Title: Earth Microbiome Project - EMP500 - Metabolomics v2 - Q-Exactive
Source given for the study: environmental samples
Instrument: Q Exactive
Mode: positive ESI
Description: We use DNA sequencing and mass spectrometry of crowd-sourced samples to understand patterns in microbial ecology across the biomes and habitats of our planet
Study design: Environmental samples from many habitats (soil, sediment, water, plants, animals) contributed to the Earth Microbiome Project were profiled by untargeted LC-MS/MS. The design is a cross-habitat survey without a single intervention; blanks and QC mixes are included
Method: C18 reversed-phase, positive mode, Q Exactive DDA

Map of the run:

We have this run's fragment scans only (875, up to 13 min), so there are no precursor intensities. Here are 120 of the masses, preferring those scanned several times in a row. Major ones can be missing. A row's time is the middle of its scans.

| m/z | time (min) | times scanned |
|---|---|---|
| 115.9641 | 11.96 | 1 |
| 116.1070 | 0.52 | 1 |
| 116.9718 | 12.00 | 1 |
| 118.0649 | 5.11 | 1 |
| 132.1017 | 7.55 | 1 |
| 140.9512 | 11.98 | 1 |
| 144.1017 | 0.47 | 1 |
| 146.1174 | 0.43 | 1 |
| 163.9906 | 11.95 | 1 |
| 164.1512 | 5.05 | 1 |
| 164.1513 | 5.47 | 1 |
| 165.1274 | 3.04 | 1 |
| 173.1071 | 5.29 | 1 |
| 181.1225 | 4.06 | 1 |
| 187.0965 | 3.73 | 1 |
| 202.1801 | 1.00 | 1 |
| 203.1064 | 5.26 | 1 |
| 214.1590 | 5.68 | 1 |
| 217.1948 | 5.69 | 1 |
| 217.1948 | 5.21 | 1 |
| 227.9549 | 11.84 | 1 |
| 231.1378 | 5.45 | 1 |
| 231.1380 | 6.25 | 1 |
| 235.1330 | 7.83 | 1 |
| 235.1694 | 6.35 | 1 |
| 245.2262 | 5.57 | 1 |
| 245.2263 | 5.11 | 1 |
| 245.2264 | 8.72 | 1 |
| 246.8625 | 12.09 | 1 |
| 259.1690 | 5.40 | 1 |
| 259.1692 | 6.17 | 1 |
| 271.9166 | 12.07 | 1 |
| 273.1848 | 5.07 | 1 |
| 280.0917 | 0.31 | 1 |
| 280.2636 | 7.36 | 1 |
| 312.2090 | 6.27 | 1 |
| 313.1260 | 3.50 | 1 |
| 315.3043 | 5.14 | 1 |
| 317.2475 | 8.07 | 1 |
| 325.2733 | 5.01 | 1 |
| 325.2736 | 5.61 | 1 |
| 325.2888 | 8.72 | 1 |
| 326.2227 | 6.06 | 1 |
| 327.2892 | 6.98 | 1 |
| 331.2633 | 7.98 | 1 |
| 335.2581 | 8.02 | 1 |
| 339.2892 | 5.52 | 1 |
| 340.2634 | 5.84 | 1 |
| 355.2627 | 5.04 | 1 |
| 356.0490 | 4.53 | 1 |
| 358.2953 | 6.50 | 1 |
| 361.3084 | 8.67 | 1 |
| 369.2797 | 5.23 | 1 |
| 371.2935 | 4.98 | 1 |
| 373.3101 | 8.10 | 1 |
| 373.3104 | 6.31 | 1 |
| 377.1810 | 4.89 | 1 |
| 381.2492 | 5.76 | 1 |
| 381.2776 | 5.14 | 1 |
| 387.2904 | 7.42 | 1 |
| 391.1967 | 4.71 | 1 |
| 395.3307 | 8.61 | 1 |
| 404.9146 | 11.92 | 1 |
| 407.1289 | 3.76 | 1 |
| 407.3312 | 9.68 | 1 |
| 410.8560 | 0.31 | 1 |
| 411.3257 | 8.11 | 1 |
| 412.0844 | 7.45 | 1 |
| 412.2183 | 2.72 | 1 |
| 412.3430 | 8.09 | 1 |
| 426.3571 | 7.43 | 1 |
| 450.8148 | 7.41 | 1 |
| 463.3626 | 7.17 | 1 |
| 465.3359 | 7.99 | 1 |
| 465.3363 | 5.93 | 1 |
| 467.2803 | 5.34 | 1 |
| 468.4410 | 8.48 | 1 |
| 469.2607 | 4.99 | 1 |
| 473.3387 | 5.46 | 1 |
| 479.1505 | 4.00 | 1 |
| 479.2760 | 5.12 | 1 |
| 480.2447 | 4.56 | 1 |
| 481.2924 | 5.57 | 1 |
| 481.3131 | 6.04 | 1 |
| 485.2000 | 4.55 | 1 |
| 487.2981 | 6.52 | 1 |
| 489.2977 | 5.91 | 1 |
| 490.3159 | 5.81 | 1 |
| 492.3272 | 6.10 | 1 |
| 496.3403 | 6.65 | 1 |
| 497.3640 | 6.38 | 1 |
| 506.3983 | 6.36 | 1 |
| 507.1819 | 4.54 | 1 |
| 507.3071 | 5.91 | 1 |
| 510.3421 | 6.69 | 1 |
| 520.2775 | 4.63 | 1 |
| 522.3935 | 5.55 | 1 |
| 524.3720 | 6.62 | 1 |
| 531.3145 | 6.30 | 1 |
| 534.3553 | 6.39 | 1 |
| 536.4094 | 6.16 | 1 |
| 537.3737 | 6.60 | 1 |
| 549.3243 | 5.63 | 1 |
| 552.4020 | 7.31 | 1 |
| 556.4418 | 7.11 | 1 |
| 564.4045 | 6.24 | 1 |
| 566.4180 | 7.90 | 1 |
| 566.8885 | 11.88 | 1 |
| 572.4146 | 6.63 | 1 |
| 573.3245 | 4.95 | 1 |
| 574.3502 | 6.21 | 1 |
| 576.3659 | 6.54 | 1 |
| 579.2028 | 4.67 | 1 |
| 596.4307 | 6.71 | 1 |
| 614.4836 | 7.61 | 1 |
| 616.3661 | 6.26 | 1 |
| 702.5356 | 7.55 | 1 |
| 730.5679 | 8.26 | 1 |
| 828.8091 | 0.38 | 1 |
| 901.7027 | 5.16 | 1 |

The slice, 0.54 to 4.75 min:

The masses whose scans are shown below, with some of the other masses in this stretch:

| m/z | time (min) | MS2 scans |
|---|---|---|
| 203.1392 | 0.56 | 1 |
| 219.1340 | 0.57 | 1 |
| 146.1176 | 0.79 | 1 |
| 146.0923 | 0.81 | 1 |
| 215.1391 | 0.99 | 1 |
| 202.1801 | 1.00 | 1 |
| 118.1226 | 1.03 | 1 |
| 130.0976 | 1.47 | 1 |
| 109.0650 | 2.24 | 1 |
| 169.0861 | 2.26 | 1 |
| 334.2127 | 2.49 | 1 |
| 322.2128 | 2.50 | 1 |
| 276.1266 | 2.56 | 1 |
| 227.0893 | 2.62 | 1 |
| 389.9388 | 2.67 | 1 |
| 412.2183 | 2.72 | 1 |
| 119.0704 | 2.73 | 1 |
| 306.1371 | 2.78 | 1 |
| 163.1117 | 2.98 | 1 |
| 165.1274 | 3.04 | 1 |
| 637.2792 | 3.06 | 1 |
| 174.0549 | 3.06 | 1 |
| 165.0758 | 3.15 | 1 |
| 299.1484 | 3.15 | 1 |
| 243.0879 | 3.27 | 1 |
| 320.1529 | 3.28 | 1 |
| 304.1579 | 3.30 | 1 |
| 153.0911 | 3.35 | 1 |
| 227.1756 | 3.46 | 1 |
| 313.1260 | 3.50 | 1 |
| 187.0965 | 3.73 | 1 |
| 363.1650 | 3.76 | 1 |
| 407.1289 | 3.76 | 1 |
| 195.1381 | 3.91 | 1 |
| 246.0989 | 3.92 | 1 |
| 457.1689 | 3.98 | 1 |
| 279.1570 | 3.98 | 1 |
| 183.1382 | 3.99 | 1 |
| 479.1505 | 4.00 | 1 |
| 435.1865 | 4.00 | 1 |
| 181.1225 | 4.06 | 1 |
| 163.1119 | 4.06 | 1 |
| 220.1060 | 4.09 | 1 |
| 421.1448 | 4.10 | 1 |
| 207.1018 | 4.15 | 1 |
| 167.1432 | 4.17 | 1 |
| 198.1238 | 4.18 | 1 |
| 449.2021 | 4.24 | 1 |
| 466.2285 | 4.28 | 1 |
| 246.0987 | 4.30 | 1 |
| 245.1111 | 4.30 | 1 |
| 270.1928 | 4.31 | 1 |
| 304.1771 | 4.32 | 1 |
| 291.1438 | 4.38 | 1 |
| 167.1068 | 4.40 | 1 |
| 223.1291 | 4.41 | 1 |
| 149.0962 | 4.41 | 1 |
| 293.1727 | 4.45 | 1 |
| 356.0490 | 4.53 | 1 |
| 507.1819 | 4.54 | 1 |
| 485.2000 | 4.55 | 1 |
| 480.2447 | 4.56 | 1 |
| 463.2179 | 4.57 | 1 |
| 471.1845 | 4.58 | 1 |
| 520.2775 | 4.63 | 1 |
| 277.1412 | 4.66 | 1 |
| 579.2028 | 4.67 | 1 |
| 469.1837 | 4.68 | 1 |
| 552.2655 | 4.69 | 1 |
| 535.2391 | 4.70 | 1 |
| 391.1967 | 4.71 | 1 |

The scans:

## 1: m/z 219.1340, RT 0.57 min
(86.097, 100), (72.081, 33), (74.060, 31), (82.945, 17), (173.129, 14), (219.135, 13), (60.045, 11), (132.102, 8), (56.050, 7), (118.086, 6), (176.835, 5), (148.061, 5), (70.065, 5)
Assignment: Likely formula C9H18N2O4 ([M+H]+, ion C9H19N2O4+). Confidence 0.96. Class: Carboxylic acids and derivatives.
Possible structures for C9H18N2O4 [M+H]+ (probability):
26% isoleucylserine, CCC(C)C(N)C(=O)NC(CO)C(=O)O
6% Leu-Ser, CC(C)CC(N)C(=O)NC(CO)C(=O)O
68% other
Peak formulas, by exact mass:
56.050 = C3H6N+
60.045 = C2H6NO+
70.065 = C4H8N+
72.081 = C4H10N+
74.060 = C3H8NO+
86.097 = C5H12N+
118.086 = C5H12NO2+
132.102 = C6H14NO2+ (C3H5NO2 lost)
148.061 = C5H10NO4+ (C4H9N lost)
173.129 = C8H17N2O2+ (CH2O2 lost)
219.135 = C9H19N2O4+ (precursor)

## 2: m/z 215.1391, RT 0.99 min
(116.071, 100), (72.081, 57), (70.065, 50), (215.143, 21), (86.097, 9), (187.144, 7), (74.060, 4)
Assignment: [M+H]+ of C10H18N2O3; probably Valylproline, CC(C)C(N)C(=O)N1CCCC1C(=O)O or a near isomer. Confidence 0.75. Class: Carboxylic acids and derivatives.
Peak formulas, by exact mass:
70.065 = C4H8N+
72.081 = C4H10N+
74.060 = C3H8NO+
86.097 = C5H12N+
116.071 = C5H10NO2+ (C5H9NO lost)
187.144 = C9H19N2O2+ (CO lost)

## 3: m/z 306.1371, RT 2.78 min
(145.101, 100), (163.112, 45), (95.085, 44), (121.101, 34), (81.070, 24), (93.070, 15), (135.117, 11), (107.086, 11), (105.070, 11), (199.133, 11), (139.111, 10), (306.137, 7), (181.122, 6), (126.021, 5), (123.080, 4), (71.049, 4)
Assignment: The ion is C13H24NO5S+. Confidence 0.96.
Peak formulas, by exact mass:
71.049 = C4H7O+
81.070 = C6H9+
93.070 = C7H9+
95.085 = C7H11+
105.070 = C8H9+
107.086 = C8H11+
123.080 = C8H11O+
126.021 = C2H8NO3S+
139.111 = C9H15O+
145.101 = C11H13+
163.112 = C11H15O+
181.122 = C11H17O2+
199.133 = C11H19O3+
306.137 = C13H24NO5S+ (precursor)

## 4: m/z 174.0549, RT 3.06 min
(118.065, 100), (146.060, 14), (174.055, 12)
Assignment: Likely formula C10H7NO2 ([M+H]+, ion C10H8NO2+). Confidence 0.90.
Peak formulas, by exact mass:
118.065 = C8H8N+ (C2O2 lost)
146.060 = C9H8NO+ (CO lost)
174.055 = C10H8NO2+ (precursor)

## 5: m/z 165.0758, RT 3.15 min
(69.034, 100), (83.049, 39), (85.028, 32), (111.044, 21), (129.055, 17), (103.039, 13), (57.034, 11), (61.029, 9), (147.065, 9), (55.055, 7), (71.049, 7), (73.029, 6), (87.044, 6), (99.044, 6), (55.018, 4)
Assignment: The ion is C6H13O5+. Confidence 1.00. Class: Organooxygen compounds.
Peak formulas, by exact mass:
55.018 = C3H3O+
55.055 = C4H7+
57.034 = C3H5O+
61.029 = C2H5O2+
69.034 = C4H5O+
71.049 = C4H7O+ (C2H6O4 lost)
73.029 = C3H5O2+ (C3H8O3 lost)
83.049 = C5H7O+
85.028 = C4H5O2+
87.044 = C4H7O2+ (C2H6O3 lost)
99.044 = C5H7O2+
103.039 = C4H7O3+ (C2H6O2 lost)
111.044 = C6H7O2+ (3 H2O lost)
129.055 = C6H9O3+ (2 H2O lost)
147.065 = C6H11O4+ (H2O lost)

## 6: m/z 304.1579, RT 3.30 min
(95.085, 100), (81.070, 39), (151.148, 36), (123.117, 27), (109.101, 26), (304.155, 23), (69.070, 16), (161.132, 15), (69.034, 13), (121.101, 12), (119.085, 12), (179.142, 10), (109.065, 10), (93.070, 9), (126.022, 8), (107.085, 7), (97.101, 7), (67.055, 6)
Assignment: The ion is C14H26NO4S+. Confidence 1.00.
Peak formulas, by exact mass:
67.055 = C5H7+
69.034 = C4H5O+
69.070 = C5H9+
81.070 = C6H9+
93.070 = C7H9+
95.085 = C7H11+
97.101 = C7H13+
107.085 = C8H11+
109.065 = C7H9O+
109.101 = C8H13+
119.085 = C9H11+
123.117 = C9H15+
126.022 = C2H8NO3S+
151.148 = C11H19+
161.132 = C12H17+
179.142 = C12H19O+
304.155 = C14H26NO4S+ (precursor)

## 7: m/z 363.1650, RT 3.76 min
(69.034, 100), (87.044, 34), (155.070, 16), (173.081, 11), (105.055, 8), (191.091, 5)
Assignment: Likely formula C16H26O9 ([M+H]+, ion C16H27O9+). Confidence 0.99. Class: Carboxylic acids and derivatives.
Possible structures for C16H26O9 [M+H]+ (probability):
62% CC(O)CC(=O)OC(C)CC(=O)OC(C)CC(=O)OC(C)CC(=O)O
38% other
Peak formulas, by exact mass:
69.034 = C4H5O+
87.044 = C4H7O2+
105.055 = C4H9O3+
155.070 = C8H11O3+
173.081 = C8H13O4+
191.091 = C8H15O5+

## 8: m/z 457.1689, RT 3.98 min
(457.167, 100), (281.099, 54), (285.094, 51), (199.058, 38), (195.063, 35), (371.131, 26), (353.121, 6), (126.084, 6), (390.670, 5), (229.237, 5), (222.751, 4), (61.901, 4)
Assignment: Likely formula C19H30O11 ([M+Na]+, ion C19H30NaO11+). Confidence 0.95. Class: Carboxylic acids and derivatives.
Possible structures for C19H30O11 [M+Na]+ (probability):
14% CC(CC(=O)O)OC(=O)CC(C)OC(=O)CC(C)OC(=O)CC(C)OC(=O)CCO (in silico)
4% CC(O)CC(=O)OC(C)CC(=O)OC(C)CC(=O)OC(C)CC(=O)OC(C)C(=O)O (in silico)
82% other
Peak formulas, by exact mass:
195.063 = C8H12NaO4+
199.058 = C7H12NaO5+
281.099 = C12H18NaO6+
285.094 = C11H18NaO7+
353.121 = C15H22NaO8+
371.131 = C15H24NaO9+ (C4H6O2 lost)
457.167 = C19H30NaO11+ (precursor)

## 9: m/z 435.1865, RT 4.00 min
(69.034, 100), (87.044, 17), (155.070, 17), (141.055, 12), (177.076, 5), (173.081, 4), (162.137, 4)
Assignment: Appears at about the same time as scan 8, and the two masses fit one molecule, C19H30O11, as [M+Na]+ there and [M+H]+ here. That would make the ion C19H31O11+.
Peak formulas, by exact mass:
69.034 = C4H5O+
87.044 = C4H7O2+
141.055 = C7H9O3+
155.070 = C8H11O3+
173.081 = C8H13O4+
177.076 = C7H13O5+

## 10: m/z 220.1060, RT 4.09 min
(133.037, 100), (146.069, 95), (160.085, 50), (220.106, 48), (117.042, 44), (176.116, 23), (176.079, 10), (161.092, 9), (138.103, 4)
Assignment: Likely formula C9H15N3O2 ([M+Na]+, ion C9H15N3NaO2+). Confidence 0.99. Class: Carboxylic acids and derivatives.
Possible structures for C9H15N3O2 [M+Na]+ (probability):
25% Hercynine, C[N+](C)(C)C(Cc1cnc[nH]1)C(=O)[O-]
10% 2-[ethyl(methyl)amino]-3-(1H-imidazol-5-yl)propanoic acid, CCN(C)C(Cc1cnc[nH]1)C(=O)O
65% other
Peak formulas, by exact mass:
117.042 = C5H6N2Na+
133.037 = C5H6N2NaO+ (C4H9NO lost)
138.103 = C7H12N3+ (C2H3NaO2 lost)
146.069 = C6H9N3Na+ (C3H6O2 lost)
160.085 = C7H11N3Na+ (C2H4O2 lost)
176.079 = C7H11N3NaO+ (C2H4O lost)
176.116 = C8H15N3Na+ (CO2 lost)
220.106 = C9H15N3NaO2+ (precursor)

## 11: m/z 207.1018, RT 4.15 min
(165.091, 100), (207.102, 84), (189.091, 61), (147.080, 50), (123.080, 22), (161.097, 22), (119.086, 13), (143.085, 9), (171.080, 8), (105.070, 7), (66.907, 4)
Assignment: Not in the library, but it fragments like 5-Methylmellein (Cc1ccc(O)c2c1CC(C)OC2=O) offset by +14.0157 = +CH2. Formula C12H14O3, [M+H]+. The link is tentative.
Peak formulas, by exact mass:
105.070 = C8H9+
119.086 = C9H11+ (C3H4O3 lost)
123.080 = C8H11O+ (C4H4O2 lost)
143.085 = C11H11+ (CH2O2 + H2O lost)
147.080 = C10H11O+ (C2H4O2 lost)
161.097 = C11H13O+ (CH2O2 lost)
165.091 = C10H13O2+ (C2H2O lost)
189.091 = C12H13O2+ (H2O lost)
207.102 = C12H15O3+ (precursor)

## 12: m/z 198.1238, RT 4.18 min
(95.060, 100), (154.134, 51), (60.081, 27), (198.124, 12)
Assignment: Tentatively Hercynine, C[N+](C)(C)C(Cc1cnc[nH]1)C(=O)[O-] or a related isomer (C9H15N3O2, [M+H]+). Confidence 0.52. Class: Carboxylic acids and derivatives.
Possible structures for C9H15N3O2 [M+H]+ (probability):
41% Hercynine, C[N+](C)(C)C(Cc1cnc[nH]1)C(=O)[O-]
59% other
Peak formulas, by exact mass:
60.081 = C3H10N+
95.060 = C5H7N2+
154.134 = C8H16N3+ (CO2 lost)
198.124 = C9H16N3O2+ (precursor)

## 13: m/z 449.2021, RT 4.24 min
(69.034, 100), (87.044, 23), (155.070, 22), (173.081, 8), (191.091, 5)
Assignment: [M+H]+ of C20H32O11, probably CC(O)CC(=O)OC(C)CC(=O)OC(C)CC(=O)OC(C)CC(=O)OC(C)CC(=O)O. Confidence 0.77. Class: Carboxylic acids and derivatives.
Possible structures for C20H32O11 [M+H]+ (probability):
77% CC(O)CC(=O)OC(C)CC(=O)OC(C)CC(=O)OC(C)CC(=O)OC(C)CC(=O)O
23% other
Peak formulas, by exact mass:
69.034 = C4H5O+
87.044 = C4H7O2+
155.070 = C8H11O3+
173.081 = C8H13O4+
191.091 = C8H15O5+

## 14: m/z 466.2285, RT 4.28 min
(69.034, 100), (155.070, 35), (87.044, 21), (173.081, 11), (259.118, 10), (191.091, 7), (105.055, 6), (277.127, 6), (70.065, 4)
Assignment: Appears at about the same time as scan 13, and together they fit one molecule, C20H32O11, as [M+H]+ there and [M+NH4]+ here. Tentatively CC(O)CC(=O)OC(C)CC(=O)OC(C)CC(=O)OC(C)CC(=O)OC(C)CC(=O)O (C20H32O11, [M+NH4]+). Confidence 0.67. Class: Carboxylic acids and derivatives.
Possible structures for C20H32O11 [M+NH4]+ (probability):
67% CC(O)CC(=O)OC(C)CC(=O)OC(C)CC(=O)OC(C)CC(=O)OC(C)CC(=O)O
33% other
Peak formulas, by exact mass:
69.034 = C4H5O+
87.044 = C4H7O2+
105.055 = C4H9O3+
155.070 = C8H11O3+
173.081 = C8H13O4+
191.091 = C8H15O5+
259.118 = C12H19O6+
277.127 = C12H21O7+

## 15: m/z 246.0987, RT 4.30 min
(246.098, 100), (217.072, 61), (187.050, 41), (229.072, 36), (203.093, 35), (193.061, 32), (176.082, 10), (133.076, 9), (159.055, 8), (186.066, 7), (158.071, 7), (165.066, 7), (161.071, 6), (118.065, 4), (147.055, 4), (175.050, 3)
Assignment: Tentatively N=C1NC(=O)C(=C2CCNC(=O)c3[nH]ccc32)N1 (C11H11N5O2, [M+H]+). Confidence 0.59.
Possible structures for C11H11N5O2 [M+H]+ (probability):
59% N=C1NC(=O)C(=C2CCNC(=O)c3[nH]ccc32)N1
6% NC1=NC(=C2CNC(=O)c3[nH]ccc3C2)C(=O)N1
35% other
Peak formulas, by exact mass:
118.065 = C8H8N+
133.076 = C8H9N2+
147.055 = C8H7N2O+ (C3H5N3O lost)
158.071 = C9H8N3+ (C2H4N2O2 lost)
159.055 = C9H7N2O+ (C2H5N3O lost)
161.071 = C9H9N2O+ (C2H3N3O lost)
165.066 = C8H9N2O2+ (C3H3N3 lost)
175.050 = C9H7N2O2+ (C2H5N3 lost)
176.082 = C9H10N3O+ (C2H2N2O lost)
186.066 = C10H8N3O+ (CH4N2O lost)
187.050 = C10H7N2O2+ (CH5N3 lost)
203.093 = C10H11N4O+ (HNCO lost)
217.072 = C10H9N4O2+ (CH3N lost)
229.072 = C11H9N4O2+ (NH3 lost)
246.098 = C11H12N5O2+ (precursor)

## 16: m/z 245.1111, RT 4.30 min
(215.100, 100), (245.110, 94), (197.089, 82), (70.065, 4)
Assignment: Ion formula probably C8H18N2NaO5+. Confidence 0.75.
Peak formulas, by exact mass:
70.065 = C4H8N+
197.089 = C7H14N2NaO3+ (CH4O2 lost)
215.100 = C7H16N2NaO4+ (CH2O lost)
245.110 = C8H18N2NaO5+ (precursor)

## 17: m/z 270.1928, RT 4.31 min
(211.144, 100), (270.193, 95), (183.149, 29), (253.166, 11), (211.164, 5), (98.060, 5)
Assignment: Tentatively cyclo(L-Leu-Arg), CC(C)CC1NC(=O)C(CCCNC(=N)N)NC1=O or a related isomer (C12H23N5O2, [M+H]+). Confidence 0.52. Class: Carboxylic acids and derivatives.
Possible structures for C12H23N5O2 [M+H]+ (probability):
25% cyclo(L-Leu-Arg), CC(C)CC1NC(=O)C(CCCNC(=N)N)NC1=O
7% CCC(C)C1NC(=O)C(CCCNC(=N)N)NC1=O (in silico)
68% other
Peak formulas, by exact mass:
98.060 = C5H8NO+
183.149 = C10H19N2O+ (C2H5N3O lost)
211.144 = C11H19N2O2+ (CH5N3 lost)
253.166 = C12H21N4O2+ (NH3 lost)
270.193 = C12H24N5O2+ (precursor)

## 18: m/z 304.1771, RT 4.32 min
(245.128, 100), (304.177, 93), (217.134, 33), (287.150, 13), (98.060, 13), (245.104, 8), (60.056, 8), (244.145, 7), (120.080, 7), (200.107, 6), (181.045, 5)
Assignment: Tentatively N=C(N)NCCCC1NC(=O)C(Cc2ccccc2)NC1=O or a related isomer (C15H21N5O2, [M+H]+). Confidence 0.52. Class: Carboxylic acids and derivatives.
Possible structures for C15H21N5O2 [M+H]+ (probability):
43% N=C(N)NCCCC1NC(=O)C(Cc2ccccc2)NC1=O
57% other
Peak formulas, by exact mass:
98.060 = C5H8NO+
120.080 = C8H10N+
200.107 = C13H14NO+
217.134 = C13H17N2O+ (C2H5N3O lost)
244.145 = C14H18N3O+ (CH4N2O lost)
245.128 = C14H17N2O2+ (CH5N3 lost)
287.150 = C15H19N4O2+ (NH3 lost)
304.177 = C15H22N5O2+ (precursor)

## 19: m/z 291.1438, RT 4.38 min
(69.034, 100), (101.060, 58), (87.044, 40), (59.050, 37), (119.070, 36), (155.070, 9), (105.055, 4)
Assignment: Likely formula C13H22O7 ([M+H]+, ion C13H23O7+). Confidence 0.99. Class: Carboxylic acids and derivatives.
Possible structures for C13H22O7 [M+H]+ (probability):
37% COC(=O)CC(C)OC(=O)CC(C)OC(=O)CC(C)O
4% 3-[3-(4-hydroxybutanoyloxy)pentanoyloxy]butanoic acid, CCC(CC(=O)OC(C)CC(=O)O)OC(=O)CCCO
59% other
Peak formulas, by exact mass:
59.050 = C3H7O+
69.034 = C4H5O+
87.044 = C4H7O2+
101.060 = C5H9O2+
105.055 = C4H9O3+
119.070 = C5H11O3+
155.070 = C8H11O3+

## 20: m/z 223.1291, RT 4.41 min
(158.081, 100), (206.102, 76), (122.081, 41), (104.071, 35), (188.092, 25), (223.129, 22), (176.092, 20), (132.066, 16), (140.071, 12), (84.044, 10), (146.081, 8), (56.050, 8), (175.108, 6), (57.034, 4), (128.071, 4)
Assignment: Likely formula C8H18N2O5 ([M+H]+, ion C8H19N2O5+). Confidence 0.95.
Peak formulas, by exact mass:
56.050 = C3H6N+
57.034 = C3H5O+
84.044 = C4H6NO+
104.071 = C4H10NO2+
122.081 = C4H12NO3+
128.071 = C6H10NO2+
132.066 = C5H10NO3+ (C3H9NO2 lost)
140.071 = C7H10NO2+
146.081 = C6H12NO3+ (C2H7NO2 lost)
158.081 = C7H12NO3+
175.108 = C7H15N2O3+ (CH4O2 lost)
176.092 = C7H14NO4+ (CH5NO lost)
188.092 = C8H14NO4+ (H2O + NH3 lost)
206.102 = C8H16NO5+ (NH3 lost)
223.129 = C8H19N2O5+ (precursor)

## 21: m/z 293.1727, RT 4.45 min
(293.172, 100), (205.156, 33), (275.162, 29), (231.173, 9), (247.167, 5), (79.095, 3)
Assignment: Likely formula C15H26O4 ([M+Na]+, ion C15H26NaO4+). Confidence 0.85.
Peak formulas, by exact mass:
205.156 = C12H22NaO+ (C3H4O3 lost)
231.173 = C14H24NaO+ (CH2O3 lost)
247.167 = C14H24NaO2+ (CH2O2 lost)
275.162 = C15H24NaO3+ (H2O lost)
293.172 = C15H26NaO4+ (precursor)

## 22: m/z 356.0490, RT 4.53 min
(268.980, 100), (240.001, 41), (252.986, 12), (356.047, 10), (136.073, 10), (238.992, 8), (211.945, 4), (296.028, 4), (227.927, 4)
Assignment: Formula candidates: C14H11N3NaO7+, score 0.25. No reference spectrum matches.

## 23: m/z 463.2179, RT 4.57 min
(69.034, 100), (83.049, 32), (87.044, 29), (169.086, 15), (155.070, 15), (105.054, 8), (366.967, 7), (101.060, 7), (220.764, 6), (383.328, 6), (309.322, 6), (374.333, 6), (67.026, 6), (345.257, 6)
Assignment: Likely formula C21H34O11 ([M+H]+, ion C21H35O11+). Confidence 0.71.
Peak formulas, by exact mass:
69.034 = C4H5O+
83.049 = C5H7O+
87.044 = C4H7O2+
101.060 = C5H9O2+
105.054 = C4H9O3+
155.070 = C8H11O3+
169.086 = C9H13O3+

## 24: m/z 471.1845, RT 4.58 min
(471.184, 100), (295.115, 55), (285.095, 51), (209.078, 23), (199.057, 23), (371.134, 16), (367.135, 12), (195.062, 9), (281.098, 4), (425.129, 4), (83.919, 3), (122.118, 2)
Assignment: Formula candidates: C20H32NaO11+, score 0.15. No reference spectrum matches.

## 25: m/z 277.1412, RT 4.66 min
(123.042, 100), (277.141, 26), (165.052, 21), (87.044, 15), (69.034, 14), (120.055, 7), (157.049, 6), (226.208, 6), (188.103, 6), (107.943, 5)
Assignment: Ion formula probably C14H22NaO4+. Confidence 0.65.
Peak formulas, by exact mass:
69.034 = C4H5O+
87.044 = C4H7O2+
123.042 = C5H8NaO2+
157.049 = C7H9O4+
165.052 = C7H10NaO3+
277.141 = C14H22NaO4+ (precursor)

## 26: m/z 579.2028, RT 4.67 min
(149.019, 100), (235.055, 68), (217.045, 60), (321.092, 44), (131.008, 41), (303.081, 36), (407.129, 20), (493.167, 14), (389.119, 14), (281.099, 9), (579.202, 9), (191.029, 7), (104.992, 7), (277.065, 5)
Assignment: Formula candidates: C25H40O11PS+, score 0.89. Top candidate: [M+H]+ of C25H39O11PS. Assuming C25H40O11PS+: fragment formulas: 493.167 C21H34O9PS+, 407.129 C17H28O7PS+, 321.092 C13H22O5PS+, 281.099 C18H17OS+, 235.055 C9H16O3PS+. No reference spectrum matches.

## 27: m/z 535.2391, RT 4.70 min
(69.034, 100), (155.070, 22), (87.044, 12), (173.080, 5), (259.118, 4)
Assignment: [M+H]+ of C24H38O13, probably CC(O)CC(=O)OC(C)CC(=O)OC(C)CC(=O)OC(C)CC(=O)OC(C)CC(=O)OC(C)CC(=O)O. Confidence 0.73.
Possible structures for C24H38O13 [M+H]+ (probability):
73% CC(O)CC(=O)OC(C)CC(=O)OC(C)CC(=O)OC(C)CC(=O)OC(C)CC(=O)OC(C)CC(=O)O
27% other
Peak formulas, by exact mass:
69.034 = C4H5O+
87.044 = C4H7O2+
155.070 = C8H11O3+
173.080 = C8H13O4+
259.118 = C12H19O6+

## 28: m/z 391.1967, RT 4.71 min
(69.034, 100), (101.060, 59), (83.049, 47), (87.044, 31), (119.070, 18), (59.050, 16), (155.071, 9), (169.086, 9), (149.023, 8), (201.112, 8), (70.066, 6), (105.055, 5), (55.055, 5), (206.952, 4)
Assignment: Likely formula C18H30O9 ([M+H]+, ion C18H31O9+). Confidence 0.97. Class: Carboxylic acids and derivatives.
Peak formulas, by exact mass:
55.055 = C4H7+
59.050 = C3H7O+
69.034 = C4H5O+
83.049 = C5H7O+
87.044 = C4H7O2+
101.060 = C5H9O2+
105.055 = C4H9O3+
119.070 = C5H11O3+
149.023 = C8H5O3+
155.071 = C8H11O3+
169.086 = C9H13O3+
201.112 = C10H17O4+

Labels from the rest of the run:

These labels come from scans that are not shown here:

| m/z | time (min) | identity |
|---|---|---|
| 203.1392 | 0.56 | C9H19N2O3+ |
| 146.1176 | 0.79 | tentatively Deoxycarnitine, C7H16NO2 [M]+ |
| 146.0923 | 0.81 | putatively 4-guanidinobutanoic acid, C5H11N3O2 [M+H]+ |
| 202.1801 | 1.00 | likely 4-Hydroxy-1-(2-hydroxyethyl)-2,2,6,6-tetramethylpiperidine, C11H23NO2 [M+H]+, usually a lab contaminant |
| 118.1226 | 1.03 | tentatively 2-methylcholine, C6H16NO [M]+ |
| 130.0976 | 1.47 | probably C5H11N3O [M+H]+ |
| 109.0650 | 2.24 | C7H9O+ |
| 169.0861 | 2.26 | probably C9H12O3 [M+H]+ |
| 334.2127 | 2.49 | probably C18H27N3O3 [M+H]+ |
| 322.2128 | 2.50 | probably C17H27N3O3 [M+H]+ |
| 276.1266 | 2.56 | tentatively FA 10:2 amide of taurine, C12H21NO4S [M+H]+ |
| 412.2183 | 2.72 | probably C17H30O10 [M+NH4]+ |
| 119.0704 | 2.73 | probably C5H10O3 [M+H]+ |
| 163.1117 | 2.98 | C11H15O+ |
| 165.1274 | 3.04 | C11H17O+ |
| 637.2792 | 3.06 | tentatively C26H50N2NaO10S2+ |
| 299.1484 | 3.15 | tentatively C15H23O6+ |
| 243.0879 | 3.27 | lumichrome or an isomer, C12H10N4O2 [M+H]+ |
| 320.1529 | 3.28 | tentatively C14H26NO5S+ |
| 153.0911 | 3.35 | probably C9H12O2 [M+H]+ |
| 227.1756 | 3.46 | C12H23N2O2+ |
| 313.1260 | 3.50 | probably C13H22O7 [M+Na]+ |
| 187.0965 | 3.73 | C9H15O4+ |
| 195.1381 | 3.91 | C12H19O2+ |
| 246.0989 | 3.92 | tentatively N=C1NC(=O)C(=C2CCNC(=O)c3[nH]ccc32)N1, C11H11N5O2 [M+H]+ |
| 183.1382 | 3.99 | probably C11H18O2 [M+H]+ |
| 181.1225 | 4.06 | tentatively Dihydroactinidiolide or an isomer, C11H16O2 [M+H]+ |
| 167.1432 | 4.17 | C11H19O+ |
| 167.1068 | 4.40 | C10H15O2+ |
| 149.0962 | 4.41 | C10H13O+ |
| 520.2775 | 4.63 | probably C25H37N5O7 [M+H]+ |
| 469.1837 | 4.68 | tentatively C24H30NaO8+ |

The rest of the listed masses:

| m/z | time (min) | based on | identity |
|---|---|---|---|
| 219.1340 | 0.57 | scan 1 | probably C9H18N2O4 [M+H]+ |
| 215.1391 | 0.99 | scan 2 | likely Valylproline or an isomer, C10H18N2O3 [M+H]+ |
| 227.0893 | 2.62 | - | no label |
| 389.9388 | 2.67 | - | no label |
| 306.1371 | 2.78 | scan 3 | C13H24NO5S+ |
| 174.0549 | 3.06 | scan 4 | probably C10H7NO2 [M+H]+ |
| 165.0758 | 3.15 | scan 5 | C6H13O5+ |
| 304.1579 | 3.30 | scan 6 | C14H26NO4S+ |
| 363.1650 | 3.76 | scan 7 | probably C16H26O9 [M+H]+ |
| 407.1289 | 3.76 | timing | probably [M+2Na-H]+ of the molecule that gives 363.1650 (C16H26O9) |
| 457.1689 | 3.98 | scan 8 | probably C19H30O11 [M+Na]+ |
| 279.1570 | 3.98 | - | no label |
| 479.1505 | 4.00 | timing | probably [M+2Na-H]+ of the molecule that gives 457.1689 (C19H30O11) |
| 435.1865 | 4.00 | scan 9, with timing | probably [M+H]+ of the molecule that gives 457.1689 (C19H30O11) |
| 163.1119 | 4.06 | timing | probably [M+H-H2O]+ of the molecule that gives 181.1225 (tentatively Dihydroactinidiolide or an isomer) |
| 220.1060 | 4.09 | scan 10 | probably C9H15N3O2 [M+Na]+ |
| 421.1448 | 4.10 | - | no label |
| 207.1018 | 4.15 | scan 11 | probably C12H14O3 [M+H]+ |
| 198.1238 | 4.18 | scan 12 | tentatively Hercynine or an isomer, C9H15N3O2 [M+H]+ |
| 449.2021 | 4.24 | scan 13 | likely CC(O)CC(=O)OC(C)CC(=O)OC(C)CC(=O)OC(C)CC(=O)OC(C)CC(=O)O, C20H32O11 [M+H]+ |
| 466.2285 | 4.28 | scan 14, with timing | probably [M+NH4]+ of the molecule that gives 449.2021 (C20H32O11) |
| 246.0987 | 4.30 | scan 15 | tentatively N=C1NC(=O)C(=C2CCNC(=O)c3[nH]ccc32)N1, C11H11N5O2 [M+H]+ |
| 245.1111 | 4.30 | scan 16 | tentatively C8H18N2NaO5+ |
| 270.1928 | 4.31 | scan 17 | tentatively cyclo(L-Leu-Arg) or an isomer, C12H23N5O2 [M+H]+ |
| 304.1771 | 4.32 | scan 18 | tentatively N=C(N)NCCCC1NC(=O)C(Cc2ccccc2)NC1=O or an isomer, C15H21N5O2 [M+H]+ |
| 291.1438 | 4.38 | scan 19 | probably C13H22O7 [M+H]+ |
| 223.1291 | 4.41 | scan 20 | probably C8H18N2O5 [M+H]+ |
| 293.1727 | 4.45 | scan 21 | probably C15H26O4 [M+Na]+ |
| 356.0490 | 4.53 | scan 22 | no label |
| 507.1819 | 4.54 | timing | probably [M+2Na-H]+ of the molecule that gives 463.2179 (C21H34O11) |
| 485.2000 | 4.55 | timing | probably [M+Na]+ of the molecule that gives 463.2179 (C21H34O11) |
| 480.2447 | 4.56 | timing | probably [M+NH4]+ of the molecule that gives 463.2179 (C21H34O11) |
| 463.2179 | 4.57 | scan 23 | probably C21H34O11 [M+H]+ |
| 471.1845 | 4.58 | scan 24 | no label |
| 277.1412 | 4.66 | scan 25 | tentatively C14H22NaO4+ |
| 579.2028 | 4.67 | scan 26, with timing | probably [M+2Na-H]+ of the molecule that gives 535.2391 (C24H38O13), usually a lab contaminant |
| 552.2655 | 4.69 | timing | probably [M+NH4]+ of the molecule that gives 535.2391 (C24H38O13), usually a lab contaminant |
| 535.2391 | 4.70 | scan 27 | likely CC(O)CC(=O)OC(C)CC(=O)OC(C)CC(=O)OC(C)CC(=O)OC(C)CC(=O)OC(C)CC(=O)O, C24H38O13 [M+H]+, usually a lab contaminant |
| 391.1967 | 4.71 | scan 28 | probably C18H30O9 [M+H]+ |

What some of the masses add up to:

- At 3.76 min, 2 masses probably come from one molecule, C16H26O9: 363.1650 [M+H]+ and 407.1289 [M+2Na-H]+.
- At 3.98 min, 3 masses probably come from one molecule, C19H30O11: 457.1689 [M+Na]+, 435.1865 [M+H]+ and 479.1505 [M+2Na-H]+.
- At 4.06 min, 2 masses probably come from one molecule, tentatively Dihydroactinidiolide or an isomer (C11H16O2): 181.1225 [M+H]+ and 163.1119 [M+H-H2O]+.
- At 4.24 min, 2 masses probably come from one molecule, likely CC(O)CC(=O)OC(C)CC(=O)OC(C)CC(=O)OC(C)CC(=O)OC(C)CC(=O)O (C20H32O11): 449.2021 [M+H]+ and 466.2285 [M+NH4]+.
- At 4.57 min, 4 masses probably come from one molecule, C21H34O11: 463.2179 [M+H]+, 485.2000 [M+Na]+, 480.2447 [M+NH4]+ and 507.1819 [M+2Na-H]+.
- At 4.70 min, 3 masses probably come from one molecule, likely CC(O)CC(=O)OC(C)CC(=O)OC(C)CC(=O)OC(C)CC(=O)OC(C)CC(=O)OC(C)CC(=O)O (C24H38O13), usually a lab contaminant: 535.2391 [M+H]+, 552.2655 [M+NH4]+ and 579.2028 [M+2Na-H]+.